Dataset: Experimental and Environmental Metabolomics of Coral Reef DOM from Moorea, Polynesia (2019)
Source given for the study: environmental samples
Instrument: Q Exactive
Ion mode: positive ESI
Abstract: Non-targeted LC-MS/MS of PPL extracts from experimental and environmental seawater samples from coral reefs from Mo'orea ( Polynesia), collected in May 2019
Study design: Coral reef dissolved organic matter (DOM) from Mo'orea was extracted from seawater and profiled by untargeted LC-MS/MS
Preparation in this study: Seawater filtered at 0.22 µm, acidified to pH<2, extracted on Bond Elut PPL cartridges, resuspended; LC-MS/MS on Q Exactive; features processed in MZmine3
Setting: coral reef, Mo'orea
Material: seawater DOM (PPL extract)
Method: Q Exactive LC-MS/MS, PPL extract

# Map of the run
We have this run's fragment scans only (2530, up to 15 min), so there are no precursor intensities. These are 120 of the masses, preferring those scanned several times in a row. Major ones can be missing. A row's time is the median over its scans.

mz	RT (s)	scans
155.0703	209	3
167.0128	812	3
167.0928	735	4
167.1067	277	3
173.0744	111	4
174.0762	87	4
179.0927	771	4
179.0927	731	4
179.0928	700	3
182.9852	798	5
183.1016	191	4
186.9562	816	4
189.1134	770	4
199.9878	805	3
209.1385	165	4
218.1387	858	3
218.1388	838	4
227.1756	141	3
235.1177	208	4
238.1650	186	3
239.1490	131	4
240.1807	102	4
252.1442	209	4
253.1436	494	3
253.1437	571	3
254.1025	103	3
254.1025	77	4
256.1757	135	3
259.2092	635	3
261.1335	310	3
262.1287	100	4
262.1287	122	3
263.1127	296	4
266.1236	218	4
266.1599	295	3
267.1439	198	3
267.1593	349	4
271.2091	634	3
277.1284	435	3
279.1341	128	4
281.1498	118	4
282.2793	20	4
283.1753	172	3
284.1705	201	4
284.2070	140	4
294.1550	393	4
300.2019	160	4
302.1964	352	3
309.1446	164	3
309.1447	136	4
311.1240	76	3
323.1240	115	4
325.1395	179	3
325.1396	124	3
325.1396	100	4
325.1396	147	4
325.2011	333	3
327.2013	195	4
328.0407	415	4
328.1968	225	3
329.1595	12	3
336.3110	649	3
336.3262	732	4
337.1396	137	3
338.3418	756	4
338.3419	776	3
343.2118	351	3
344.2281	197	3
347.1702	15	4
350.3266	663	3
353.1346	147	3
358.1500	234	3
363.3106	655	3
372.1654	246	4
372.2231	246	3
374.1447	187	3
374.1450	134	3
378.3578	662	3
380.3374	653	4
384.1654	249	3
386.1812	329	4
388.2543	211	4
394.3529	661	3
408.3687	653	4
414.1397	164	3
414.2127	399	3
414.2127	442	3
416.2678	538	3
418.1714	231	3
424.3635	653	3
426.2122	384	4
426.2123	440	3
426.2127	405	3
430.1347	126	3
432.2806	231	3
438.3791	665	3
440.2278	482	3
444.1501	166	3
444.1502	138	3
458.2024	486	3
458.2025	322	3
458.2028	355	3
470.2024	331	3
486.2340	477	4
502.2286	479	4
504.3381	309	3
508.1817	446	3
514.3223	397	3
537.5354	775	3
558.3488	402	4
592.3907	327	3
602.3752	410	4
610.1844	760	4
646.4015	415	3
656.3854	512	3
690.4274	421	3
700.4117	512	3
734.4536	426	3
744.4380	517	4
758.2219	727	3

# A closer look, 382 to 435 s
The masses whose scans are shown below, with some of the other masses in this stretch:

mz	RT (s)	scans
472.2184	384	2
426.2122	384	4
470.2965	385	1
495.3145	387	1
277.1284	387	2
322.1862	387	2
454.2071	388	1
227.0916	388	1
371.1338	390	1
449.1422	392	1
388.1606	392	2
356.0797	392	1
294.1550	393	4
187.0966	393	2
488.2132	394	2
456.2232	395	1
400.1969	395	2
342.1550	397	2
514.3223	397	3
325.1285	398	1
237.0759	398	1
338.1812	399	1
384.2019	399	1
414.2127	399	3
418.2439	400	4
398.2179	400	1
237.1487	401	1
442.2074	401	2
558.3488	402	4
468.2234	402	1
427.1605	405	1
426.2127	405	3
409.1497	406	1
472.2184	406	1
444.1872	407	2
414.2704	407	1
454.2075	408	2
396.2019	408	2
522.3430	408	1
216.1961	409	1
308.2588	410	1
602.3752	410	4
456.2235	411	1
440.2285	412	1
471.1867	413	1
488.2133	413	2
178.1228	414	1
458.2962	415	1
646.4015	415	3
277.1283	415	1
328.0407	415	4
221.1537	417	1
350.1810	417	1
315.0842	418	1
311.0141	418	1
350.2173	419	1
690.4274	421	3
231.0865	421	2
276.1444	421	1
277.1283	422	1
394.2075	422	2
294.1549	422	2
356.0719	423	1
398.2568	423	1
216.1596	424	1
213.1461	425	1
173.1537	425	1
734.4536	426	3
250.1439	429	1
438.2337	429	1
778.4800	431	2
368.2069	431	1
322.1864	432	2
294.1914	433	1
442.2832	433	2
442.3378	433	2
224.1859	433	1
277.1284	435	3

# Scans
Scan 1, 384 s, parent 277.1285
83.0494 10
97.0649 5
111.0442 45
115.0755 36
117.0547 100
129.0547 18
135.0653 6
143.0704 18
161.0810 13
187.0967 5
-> Likely formula C12H20O7 ([M+H]+, ion C12H21O7+). Confidence 0.99.
Peak formulas, by exact mass:
- m/z 187.0967 C9H15O4+ loss of C3H6O3
- m/z 161.0810 C7H13O4+
- m/z 143.0704 C7H11O3+
- m/z 135.0653 C5H11O4+
- m/z 129.0547 C6H9O3+
- m/z 117.0547 C5H9O3+
- m/z 115.0755 C6H11O2+
- m/z 111.0442 C6H7O2+
- m/z 97.0649 C6H9O+
- m/z 83.0494 C5H7O+

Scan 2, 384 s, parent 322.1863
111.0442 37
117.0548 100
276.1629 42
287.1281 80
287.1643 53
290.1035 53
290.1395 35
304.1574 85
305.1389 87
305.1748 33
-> Tentative composition C14H28NO7+. This scan alone may not settle the call.

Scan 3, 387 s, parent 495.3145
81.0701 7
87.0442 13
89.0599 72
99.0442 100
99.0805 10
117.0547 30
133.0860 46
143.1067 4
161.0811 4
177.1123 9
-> Fragments with one fitting formula: 133.0860 C6H13O3+, 117.0547 C5H9O3+, 99.0805 C6H11O+, 99.0442 C5H7O2+, 89.0599 C4H9O2+, 87.0442 C4H7O2+, 81.0701 C6H9+. Tentative formulas, best first: C24H47O10+ 0.10. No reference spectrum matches.

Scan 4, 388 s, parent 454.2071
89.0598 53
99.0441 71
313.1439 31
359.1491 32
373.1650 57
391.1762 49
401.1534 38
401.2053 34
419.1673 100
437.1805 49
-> Ion formula C22H32NO9+; adduct and structure open. Confidence 1.00.
Peak formulas, by exact mass:
- m/z 437.1805 C22H29O9+ loss of NH3
- m/z 401.2053 C19H31NO8+•
- m/z 391.1762 C21H27O7+ loss of CH5NO2
- m/z 373.1650 C21H25O6+
- m/z 359.1491 C20H23O6+
- m/z 313.1439 C19H21O4+
- m/z 99.0441 C5H7O2+
- m/z 89.0598 C4H9O2+

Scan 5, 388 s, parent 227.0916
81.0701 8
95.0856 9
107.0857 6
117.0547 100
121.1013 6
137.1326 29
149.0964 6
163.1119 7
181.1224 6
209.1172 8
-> Ion formula C11H15O5+; adduct and structure open. Confidence 0.99.
Peak formulas, by exact mass:
- m/z 149.0964 C10H13O+ loss of CH2O4
- m/z 121.1013 C9H13+
- m/z 117.0547 C5H9O3+
- m/z 107.0857 C8H11+
- m/z 95.0856 C7H11+
- m/z 81.0701 C6H9+

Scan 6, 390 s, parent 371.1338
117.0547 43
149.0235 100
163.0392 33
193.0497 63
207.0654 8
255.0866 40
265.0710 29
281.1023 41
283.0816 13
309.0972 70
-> Likely formula C17H22O9 ([M+H]+, ion C17H23O9+). Confidence 0.87.
Peak formulas, by exact mass:
- m/z 309.0972 C15H17O7+ loss of C2H6O2
- m/z 283.0816 C13H15O7+ loss of C4H8O2
- m/z 281.1023 C14H17O6+ loss of C3H6O3
- m/z 265.0710 C13H13O6+
- m/z 255.0866 C12H15O6+
- m/z 207.0654 C11H11O4+
- m/z 193.0497 C10H9O4+
- m/z 163.0392 C9H7O3+
- m/z 149.0235 C8H5O3+
- m/z 117.0547 C5H9O3+

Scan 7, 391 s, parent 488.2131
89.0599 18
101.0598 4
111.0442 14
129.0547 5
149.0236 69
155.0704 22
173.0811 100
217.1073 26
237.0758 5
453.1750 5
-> Likely formula C22H30O11 ([M+NH4]+, ion C22H34NO11+). Confidence 0.98. Class: Carboxylic acids and derivatives.
Peak formulas, by exact mass:
- m/z 453.1750 C22H29O10+ loss of H2O + NH3
- m/z 237.0758 C12H13O5+
- m/z 217.1073 C10H17O5+
- m/z 173.0811 C8H13O4+
- m/z 155.0704 C8H11O3+
- m/z 149.0236 C8H5O3+
- m/z 129.0547 C6H9O3+
- m/z 111.0442 C6H7O2+
- m/z 101.0598 C5H9O2+
- m/z 89.0599 C4H9O2+

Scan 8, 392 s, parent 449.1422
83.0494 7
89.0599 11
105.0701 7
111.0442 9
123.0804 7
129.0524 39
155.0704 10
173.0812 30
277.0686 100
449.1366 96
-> Fragments with one fitting formula: 155.0704 C8H11O3+, 123.0804 C8H11O+, 111.0442 C6H7O2+, 105.0701 C8H9+, 89.0599 C4H9O2+, 83.0494 C5H7O+. Tentative formulas, best first: C20H26NaO10+ 0.36. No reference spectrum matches.

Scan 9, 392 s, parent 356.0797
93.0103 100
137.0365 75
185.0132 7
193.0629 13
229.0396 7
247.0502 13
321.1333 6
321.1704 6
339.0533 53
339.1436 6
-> Likely formula C11H21Cl3O5 ([M+NH4]+, ion C11H25Cl3NO5+). Confidence 0.97.
Peak formulas, by exact mass:
- m/z 339.0533 C11H22Cl3O5+ loss of NH3
- m/z 247.0502 C8H17Cl2O4+
- m/z 229.0396 C8H15Cl2O3+
- m/z 193.0629 C8H14ClO3+
- m/z 185.0132 C6H11Cl2O2+
- m/z 137.0365 C5H10ClO2+
- m/z 93.0103 C3H6ClO+
Possible structures for C11H21Cl3O5 [M+NH4]+ (probability):
- OC(CCl)COCCOCC(CCl)OCC(O)CCl (10%)
- not listed (90%)

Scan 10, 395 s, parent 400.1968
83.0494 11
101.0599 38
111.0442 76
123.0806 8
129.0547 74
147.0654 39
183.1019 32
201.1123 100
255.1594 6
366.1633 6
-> Likely formula C19H26O8 ([M+NH4]+, ion C19H30NO8+). Confidence 0.84.
Peak formulas, by exact mass:
- m/z 255.1594 C14H23O4+
- m/z 201.1123 C10H17O4+
- m/z 183.1019 C10H15O3+
- m/z 147.0654 C6H11O4+
- m/z 129.0547 C6H9O3+
- m/z 123.0806 C8H11O+
- m/z 111.0442 C6H7O2+
- m/z 101.0599 C5H9O2+
- m/z 83.0494 C5H7O+

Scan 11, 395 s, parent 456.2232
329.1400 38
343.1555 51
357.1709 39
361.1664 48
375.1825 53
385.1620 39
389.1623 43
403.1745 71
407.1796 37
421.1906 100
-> Ion formula C22H34NO9+; adduct and structure open. Confidence 1.00.
Peak formulas, by exact mass:
- m/z 403.1745 C22H27O7+ loss of 2 H2O + NH3
- m/z 361.1664 C20H25O6+
- m/z 357.1709 C21H25O5+
- m/z 343.1555 C20H23O5+
- m/z 329.1400 C19H21O5+

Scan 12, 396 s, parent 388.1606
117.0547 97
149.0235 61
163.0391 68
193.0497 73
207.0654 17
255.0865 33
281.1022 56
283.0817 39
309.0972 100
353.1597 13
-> Likely formula C17H22O9 ([M+NH4]+, ion C17H26NO9+). Confidence 0.99. Class: Benzene and substituted derivatives.
Peak formulas, by exact mass:
- m/z 309.0972 C15H17O7+
- m/z 283.0817 C13H15O7+
- m/z 281.1022 C14H17O6+
- m/z 255.0865 C12H15O6+
- m/z 207.0654 C11H11O4+
- m/z 193.0497 C10H9O4+
- m/z 163.0391 C9H7O3+
- m/z 149.0235 C8H5O3+
- m/z 117.0547 C5H9O3+

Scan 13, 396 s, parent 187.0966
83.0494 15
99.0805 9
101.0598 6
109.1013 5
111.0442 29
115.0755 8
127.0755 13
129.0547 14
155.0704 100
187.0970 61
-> Ion formula C9H15O4+; adduct and structure open. Confidence 0.99.
Peak formulas, by exact mass:
- m/z 187.0970 C9H15O4+ precursor
- m/z 155.0704 C8H11O3+ loss of CH4O
- m/z 129.0547 C6H9O3+ loss of C3H6O
- m/z 127.0755 C7H11O2+ loss of C2H4O2
- m/z 115.0755 C6H11O2+ loss of C3H4O2
- m/z 111.0442 C6H7O2+ loss of C3H8O2
- m/z 109.1013 C8H13+ loss of CH2O4
- m/z 101.0598 C5H9O2+ loss of C4H6O2
- m/z 99.0805 C6H11O+ loss of C3H4O3
- m/z 83.0494 C5H7O+

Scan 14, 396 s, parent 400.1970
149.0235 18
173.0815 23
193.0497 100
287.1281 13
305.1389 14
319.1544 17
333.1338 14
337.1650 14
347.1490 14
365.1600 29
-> Likely formula C19H26O8 ([M+NH4]+, ion C19H30NO8+). Confidence 0.98.
Peak formulas, by exact mass:
- m/z 365.1600 C19H25O7+ loss of H2O + NH3
- m/z 347.1490 C19H23O6+ loss of 2 H2O + NH3
- m/z 337.1650 C18H25O6+ loss of CH5NO2
- m/z 333.1338 C18H21O6+
- m/z 319.1544 C18H23O5+
- m/z 305.1389 C17H21O5+
- m/z 287.1281 C17H19O4+
- m/z 193.0497 C10H9O4+
- m/z 173.0815 C8H13O4+
- m/z 149.0235 C8H5O3+

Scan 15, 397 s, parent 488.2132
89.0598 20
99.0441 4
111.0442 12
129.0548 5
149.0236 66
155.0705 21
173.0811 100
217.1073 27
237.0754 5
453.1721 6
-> Likely formula C22H30O11 ([M+NH4]+, ion C22H34NO11+). Confidence 0.98.
Peak formulas, by exact mass:
- m/z 237.0754 C12H13O5+
- m/z 217.1073 C10H17O5+
- m/z 173.0811 C8H13O4+
- m/z 155.0705 C8H11O3+
- m/z 149.0236 C8H5O3+
- m/z 129.0548 C6H9O3+
- m/z 111.0442 C6H7O2+
- m/z 99.0441 C5H7O2+
- m/z 89.0598 C4H9O2+

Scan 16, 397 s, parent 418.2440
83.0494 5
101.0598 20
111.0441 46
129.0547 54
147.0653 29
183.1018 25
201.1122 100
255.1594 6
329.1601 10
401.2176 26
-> Level 3: C20H32O8 | [M+NH4]+ | (AA-BD)2 cylic or isomer | O=C1CCCCC(=O)OCCCCOC(=O)CCCCC(=O)OCCCCO1.
Peak formulas, by exact mass:
- m/z 401.2176 C20H33O8+ loss of NH3
- m/z 255.1594 C14H23O4+
- m/z 201.1122 C10H17O4+
- m/z 183.1018 C10H15O3+
- m/z 147.0653 C6H11O4+
- m/z 129.0547 C6H9O3+
- m/z 111.0441 C6H7O2+
- m/z 101.0598 C5H9O2+
- m/z 83.0494 C5H7O+

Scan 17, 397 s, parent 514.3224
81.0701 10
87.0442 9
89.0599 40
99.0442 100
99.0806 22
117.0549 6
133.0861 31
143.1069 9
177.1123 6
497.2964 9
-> Likely formula C23H44O11 ([M+NH4]+, ion C23H48NO11+). Confidence 0.95.
Peak formulas, by exact mass:
- m/z 497.2964 C23H45O11+ loss of NH3
- m/z 177.1123 C8H17O4+
- m/z 143.1069 C8H15O2+
- m/z 133.0861 C6H13O3+
- m/z 117.0549 C5H9O3+
- m/z 99.0806 C6H11O+
- m/z 99.0442 C5H7O2+
- m/z 89.0599 C4H9O2+
- m/z 87.0442 C4H7O2+
- m/z 81.0701 C6H9+

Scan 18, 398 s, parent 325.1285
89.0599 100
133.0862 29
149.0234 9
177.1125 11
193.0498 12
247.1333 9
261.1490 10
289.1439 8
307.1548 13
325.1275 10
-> Likely formula C16H20O7 ([M+H]+, ion C16H21O7+). Confidence 0.86.
Peak formulas, by exact mass:
- m/z 325.1275 C16H21O7+ precursor
- m/z 247.1333 C15H19O3+ loss of CH2O4
- m/z 193.0498 C10H9O4+
- m/z 177.1125 C8H17O4+
- m/z 149.0234 C8H5O3+
- m/z 133.0862 C6H13O3+
- m/z 89.0599 C4H9O2+

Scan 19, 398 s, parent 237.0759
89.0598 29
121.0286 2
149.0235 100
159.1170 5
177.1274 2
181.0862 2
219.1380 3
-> Ion formula C12H13O5+; adduct and structure open. Confidence 1.00.
Peak formulas, by exact mass:
- m/z 149.0235 C8H5O3+ loss of C4H8O2
- m/z 89.0598 C4H9O2+

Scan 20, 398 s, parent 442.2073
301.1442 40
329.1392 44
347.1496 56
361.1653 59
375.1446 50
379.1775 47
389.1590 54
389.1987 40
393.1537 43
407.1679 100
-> Likely formula C21H28O9 ([M+NH4]+, ion C21H32NO9+). Confidence 0.94.
Peak formulas, by exact mass:
- m/z 393.1537 C20H25O8+
- m/z 389.1590 C21H25O7+ loss of 2 H2O + NH3
- m/z 375.1446 C20H23O7+
- m/z 361.1653 C20H25O6+
- m/z 347.1496 C19H23O6+
- m/z 329.1392 C19H21O5+
- m/z 301.1442 C18H21O4+

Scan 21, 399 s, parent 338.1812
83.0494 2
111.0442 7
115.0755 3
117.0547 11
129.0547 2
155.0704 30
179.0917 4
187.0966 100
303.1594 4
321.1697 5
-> Likely formula C7H12O4 ([2M+NH4]+, ion C14H28NO8+). This ion alone may not settle the call. Confidence 0.82.
Peak formulas, by exact mass:
- m/z 187.0966 C9H15O4+
- m/z 179.0917 C7H15O5+
- m/z 155.0704 C8H11O3+
- m/z 117.0547 C5H9O3+
- m/z 111.0442 C6H7O2+

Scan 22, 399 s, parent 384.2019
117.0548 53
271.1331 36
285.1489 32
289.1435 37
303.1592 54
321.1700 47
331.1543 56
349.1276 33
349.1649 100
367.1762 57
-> Likely formula C19H26O7 ([M+NH4]+, ion C19H30NO7+). Confidence 0.96.
Peak formulas, by exact mass:
- m/z 367.1762 C19H27O7+ loss of NH3
- m/z 349.1649 C19H25O6+ loss of H2O + NH3
- m/z 331.1543 C19H23O5+ loss of 2 H2O + NH3
- m/z 321.1700 C18H25O5+ loss of CH5NO2
- m/z 303.1592 C18H23O4+
- m/z 289.1435 C17H21O4+
- m/z 285.1489 C18H21O3+
- m/z 271.1331 C17H19O3+
- m/z 117.0548 C5H9O3+

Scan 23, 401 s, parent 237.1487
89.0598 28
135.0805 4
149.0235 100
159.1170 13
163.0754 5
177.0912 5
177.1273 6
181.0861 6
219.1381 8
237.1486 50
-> Likely formula C14H20O3 ([M+H]+, ion C14H21O3+). Some main peaks are unassigned, so the spectrum may be mixed.

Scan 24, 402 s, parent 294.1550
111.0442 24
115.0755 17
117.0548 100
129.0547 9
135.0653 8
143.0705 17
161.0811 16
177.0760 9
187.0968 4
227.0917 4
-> Likely formula C12H20O7 ([M+NH4]+, ion C12H24NO7+). Confidence 0.99.
Peak formulas, by exact mass:
- m/z 227.0917 C11H15O5+
- m/z 187.0968 C9H15O4+
- m/z 177.0760 C7H13O5+
- m/z 161.0811 C7H13O4+
- m/z 143.0705 C7H11O3+
- m/z 135.0653 C5H11O4+
- m/z 129.0547 C6H9O3+
- m/z 117.0548 C5H9O3+
- m/z 115.0755 C6H11O2+
- m/z 111.0442 C6H7O2+

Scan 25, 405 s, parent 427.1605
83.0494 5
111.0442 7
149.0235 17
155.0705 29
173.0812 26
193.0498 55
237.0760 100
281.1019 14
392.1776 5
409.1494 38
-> Likely formula C20H26O10 ([M+H]+, ion C20H27O10+). Confidence 0.87.
Peak formulas, by exact mass:
- m/z 409.1494 C20H25O9+ loss of H2O
- m/z 281.1019 C14H17O6+
- m/z 237.0760 C12H13O5+
- m/z 193.0498 C10H9O4+
- m/z 173.0812 C8H13O4+
- m/z 155.0705 C8H11O3+
- m/z 149.0235 C8H5O3+
- m/z 111.0442 C6H7O2+
- m/z 83.0494 C5H7O+

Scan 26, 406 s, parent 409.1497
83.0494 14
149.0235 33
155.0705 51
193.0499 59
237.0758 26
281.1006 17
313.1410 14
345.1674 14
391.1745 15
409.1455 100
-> Appears at about the same time as scan 25, and together they fit one molecule, C20H26O10, as [M+H]+ there and [M+H-H2O]+ here. Going by this scan only: Fragments with one fitting formula: 155.0705 C8H11O3+, 83.0494 C5H7O+. No formula scored well. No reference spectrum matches.

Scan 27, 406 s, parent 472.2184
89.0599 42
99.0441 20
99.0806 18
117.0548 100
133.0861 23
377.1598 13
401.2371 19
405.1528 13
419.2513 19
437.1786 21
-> Likely formula C22H30O10 ([M+NH4]+, ion C22H34NO10+). This scan alone may not settle the call. Confidence 0.89.
Peak formulas, by exact mass:
- m/z 377.1598 C20H25O7+
- m/z 133.0861 C6H13O3+
- m/z 117.0548 C5H9O3+
- m/z 99.0806 C6H11O+
- m/z 99.0441 C5H7O2+
- m/z 89.0599 C4H9O2+

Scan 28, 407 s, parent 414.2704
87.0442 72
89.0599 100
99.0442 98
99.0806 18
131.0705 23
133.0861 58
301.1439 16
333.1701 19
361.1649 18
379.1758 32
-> Tentative composition C18H40NO9+. Confidence 0.67.
Peak formulas, by exact mass:
- m/z 133.0861 C6H13O3+
- m/z 131.0705 C6H11O3+
- m/z 99.0806 C6H11O+
- m/z 99.0442 C5H7O2+
- m/z 89.0599 C4H9O2+
- m/z 87.0442 C4H7O2+

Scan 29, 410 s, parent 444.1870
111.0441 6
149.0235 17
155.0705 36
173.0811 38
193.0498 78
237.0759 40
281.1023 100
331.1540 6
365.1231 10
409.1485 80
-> Likely formula C20H26O10 ([M+NH4]+, ion C20H30NO10+). Confidence 0.90.
Peak formulas, by exact mass:
- m/z 409.1485 C20H25O9+ loss of H2O + NH3
- m/z 365.1231 C18H21O8+
- m/z 331.1540 C19H23O5+
- m/z 281.1023 C14H17O6+
- m/z 237.0759 C12H13O5+
- m/z 193.0498 C10H9O4+
- m/z 173.0811 C8H13O4+
- m/z 155.0705 C8H11O3+
- m/z 149.0235 C8H5O3+
- m/z 111.0441 C6H7O2+

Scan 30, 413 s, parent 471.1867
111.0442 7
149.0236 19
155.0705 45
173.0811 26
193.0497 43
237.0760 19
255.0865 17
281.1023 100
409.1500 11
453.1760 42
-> Tentative composition C22H31O11+. Confidence 0.55.
Peak formulas, by exact mass:
- m/z 453.1760 C22H29O10+ loss of H2O
- m/z 409.1500 C20H25O9+ loss of C2H6O2
- m/z 281.1023 C14H17O6+
- m/z 255.0865 C12H15O6+
- m/z 237.0760 C12H13O5+
- m/z 193.0497 C10H9O4+
- m/z 173.0811 C8H13O4+
- m/z 155.0705 C8H11O3+
- m/z 149.0236 C8H5O3+
- m/z 111.0442 C6H7O2+

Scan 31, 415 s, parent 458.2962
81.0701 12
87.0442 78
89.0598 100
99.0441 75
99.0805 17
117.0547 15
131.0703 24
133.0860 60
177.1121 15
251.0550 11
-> Likely formula C20H40O10 ([M+NH4]+, ion C20H44NO10+). Confidence 0.98.
Peak formulas, by exact mass:
- m/z 177.1121 C8H17O4+
- m/z 133.0860 C6H13O3+
- m/z 131.0703 C6H11O3+
- m/z 117.0547 C5H9O3+
- m/z 99.0805 C6H11O+
- m/z 99.0441 C5H7O2+
- m/z 89.0598 C4H9O2+
- m/z 87.0442 C4H7O2+
- m/z 81.0701 C6H9+

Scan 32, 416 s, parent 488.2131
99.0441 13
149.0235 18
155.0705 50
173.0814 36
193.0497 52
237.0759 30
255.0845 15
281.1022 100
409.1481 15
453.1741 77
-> Likely formula C22H30O11 ([M+NH4]+, ion C22H34NO11+). Confidence 0.72.
Peak formulas, by exact mass:
- m/z 453.1741 C22H29O10+ loss of H2O + NH3
- m/z 409.1481 C20H25O9+
- m/z 281.1022 C14H17O6+
- m/z 237.0759 C12H13O5+
- m/z 193.0497 C10H9O4+
- m/z 173.0814 C8H13O4+
- m/z 155.0705 C8H11O3+
- m/z 149.0235 C8H5O3+
- m/z 99.0441 C5H7O2+

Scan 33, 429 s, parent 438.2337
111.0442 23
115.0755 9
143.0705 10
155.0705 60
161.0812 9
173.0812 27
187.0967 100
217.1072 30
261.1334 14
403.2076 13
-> Likely formula C19H32O10 ([M+NH4]+, ion C19H36NO10+). Confidence 0.94.
Peak formulas, by exact mass:
- m/z 261.1334 C12H21O6+
- m/z 217.1072 C10H17O5+
- m/z 187.0967 C9H15O4+
- m/z 173.0812 C8H13O4+
- m/z 161.0812 C7H13O4+
- m/z 155.0705 C8H11O3+
- m/z 143.0705 C7H11O3+
- m/z 115.0755 C6H11O2+
- m/z 111.0442 C6H7O2+

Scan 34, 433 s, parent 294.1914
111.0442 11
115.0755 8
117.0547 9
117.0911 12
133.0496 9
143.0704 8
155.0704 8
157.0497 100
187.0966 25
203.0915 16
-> Likely formula C13H24O6 ([M+NH4]+, ion C13H28NO6+). This scan alone may not settle the call. Confidence 0.90.
Peak formulas, by exact mass:
- m/z 157.0497 C7H9O4+
- m/z 155.0704 C8H11O3+
- m/z 143.0704 C7H11O3+
- m/z 133.0496 C5H9O4+
- m/z 117.0911 C6H13O2+
- m/z 117.0547 C5H9O3+
- m/z 115.0755 C6H11O2+
- m/z 111.0442 C6H7O2+

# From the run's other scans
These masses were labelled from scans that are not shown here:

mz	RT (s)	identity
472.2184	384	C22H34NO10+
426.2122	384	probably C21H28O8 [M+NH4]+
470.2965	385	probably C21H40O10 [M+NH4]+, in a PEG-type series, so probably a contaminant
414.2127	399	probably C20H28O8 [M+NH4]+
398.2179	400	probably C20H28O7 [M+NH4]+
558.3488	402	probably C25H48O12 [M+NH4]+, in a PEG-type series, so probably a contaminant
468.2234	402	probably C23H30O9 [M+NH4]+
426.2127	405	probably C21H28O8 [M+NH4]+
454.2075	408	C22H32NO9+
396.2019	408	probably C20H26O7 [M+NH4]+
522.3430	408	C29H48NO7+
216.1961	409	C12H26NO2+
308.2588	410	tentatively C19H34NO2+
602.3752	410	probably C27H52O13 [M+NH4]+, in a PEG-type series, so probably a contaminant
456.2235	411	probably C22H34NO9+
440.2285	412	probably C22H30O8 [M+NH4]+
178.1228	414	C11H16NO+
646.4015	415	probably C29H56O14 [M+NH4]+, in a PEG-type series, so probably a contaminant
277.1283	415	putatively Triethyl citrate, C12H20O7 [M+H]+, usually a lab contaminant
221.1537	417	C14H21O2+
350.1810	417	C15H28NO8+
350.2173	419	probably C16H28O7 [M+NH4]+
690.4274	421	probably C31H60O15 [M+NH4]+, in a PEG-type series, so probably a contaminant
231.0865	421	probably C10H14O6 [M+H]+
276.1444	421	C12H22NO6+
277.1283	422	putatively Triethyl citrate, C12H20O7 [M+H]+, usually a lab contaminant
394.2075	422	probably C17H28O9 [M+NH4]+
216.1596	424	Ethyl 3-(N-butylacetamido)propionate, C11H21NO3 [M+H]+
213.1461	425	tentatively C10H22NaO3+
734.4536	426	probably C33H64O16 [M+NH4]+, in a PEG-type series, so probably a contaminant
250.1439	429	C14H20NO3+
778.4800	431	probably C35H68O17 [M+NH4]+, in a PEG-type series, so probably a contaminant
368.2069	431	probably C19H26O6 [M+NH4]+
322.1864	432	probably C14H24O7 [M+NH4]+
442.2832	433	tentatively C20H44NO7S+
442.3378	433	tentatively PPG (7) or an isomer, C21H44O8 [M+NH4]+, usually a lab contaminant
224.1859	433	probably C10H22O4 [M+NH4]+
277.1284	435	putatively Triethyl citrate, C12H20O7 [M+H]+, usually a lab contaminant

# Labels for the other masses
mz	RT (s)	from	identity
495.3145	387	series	probably a PEG-type polymer or detergent, in a series with steps of C2H4O
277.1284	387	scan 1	probably C12H20O7 [M+H]+
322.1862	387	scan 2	tentatively C14H28NO7+
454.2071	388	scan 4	C22H32NO9+
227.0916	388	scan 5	C11H15O5+
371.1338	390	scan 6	probably C17H22O9 [M+H]+
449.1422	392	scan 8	not assigned
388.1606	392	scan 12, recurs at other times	probably C17H22O9 [M+NH4]+ (perhaps background, or a peak's tail)
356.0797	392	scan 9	probably C11H21Cl3O5 [M+NH4]+
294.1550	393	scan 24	probably C12H20O7 [M+NH4]+
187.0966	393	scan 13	C9H15O4+
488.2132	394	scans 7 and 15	probably C22H30O11 [M+NH4]+
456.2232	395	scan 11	C22H34NO9+
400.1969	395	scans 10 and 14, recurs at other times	probably C19H26O8 [M+NH4]+ (perhaps background, or a peak's tail)
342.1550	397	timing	probably [M+NH4]+ of the molecule that gives 325.1285 (C16H20O7)
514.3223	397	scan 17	probably C23H44O11 [M+NH4]+, in a PEG-type series, so probably a contaminant
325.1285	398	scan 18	probably C16H20O7 [M+H]+
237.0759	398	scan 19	C12H13O5+
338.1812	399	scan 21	probably C7H12O4 [2M+NH4]+
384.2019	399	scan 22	probably C19H26O7 [M+NH4]+
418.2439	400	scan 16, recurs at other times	tentatively (AA-BD)2 cylic or an isomer, C20H32O8 [M+NH4]+, usually a lab contaminant (perhaps background, or a peak's tail)
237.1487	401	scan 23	probably C14H20O3 [M+H]+ (the spectrum may be mixed)
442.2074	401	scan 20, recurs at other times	probably C21H28O9 [M+NH4]+ (perhaps background, or a peak's tail)
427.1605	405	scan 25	probably C20H26O10 [M+H]+
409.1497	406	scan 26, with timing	probably [M+H-H2O]+ of the molecule that gives 427.1605 (C20H26O10)
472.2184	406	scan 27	probably C22H30O10 [M+NH4]+
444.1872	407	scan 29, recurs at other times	probably C20H26O10 [M+NH4]+ (perhaps background, or a peak's tail)
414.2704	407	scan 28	tentatively C18H40NO9+
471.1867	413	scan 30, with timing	probably [M+H]+ of the molecule that gives 488.2133 (C22H30O11)
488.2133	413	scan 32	probably C22H30O11 [M+NH4]+
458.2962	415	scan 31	probably C20H40O10 [M+NH4]+
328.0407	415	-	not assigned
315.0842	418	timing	probably [M+K]+ of the molecule that gives 277.1283 (putatively Triethyl citrate), usually a lab contaminant
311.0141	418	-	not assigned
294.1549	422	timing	probably [M+NH4]+ of the molecule that gives 277.1283 (putatively Triethyl citrate), usually a lab contaminant
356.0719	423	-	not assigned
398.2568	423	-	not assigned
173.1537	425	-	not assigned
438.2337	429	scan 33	probably C19H32O10 [M+NH4]+
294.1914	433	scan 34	probably C13H24O6 [M+NH4]+

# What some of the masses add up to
- At 398 s, 2 masses probably come from one molecule, C16H20O7: 325.1285 [M+H]+ and 342.1550 [M+NH4]+.
- At 405 s, 2 masses probably come from one molecule, C20H26O10: 427.1605 [M+H]+ and 409.1497 [M+H-H2O]+.
- At 413 s, 2 masses probably come from one molecule, C22H30O11: 488.2133 [M+NH4]+ and 471.1867 [M+H]+.
- At 422 s, 3 masses probably come from one molecule, putatively Triethyl citrate (C12H20O7), usually a lab contaminant: 277.1283 [M+H]+, 294.1549 [M+NH4]+ and 315.0842 [M+K]+.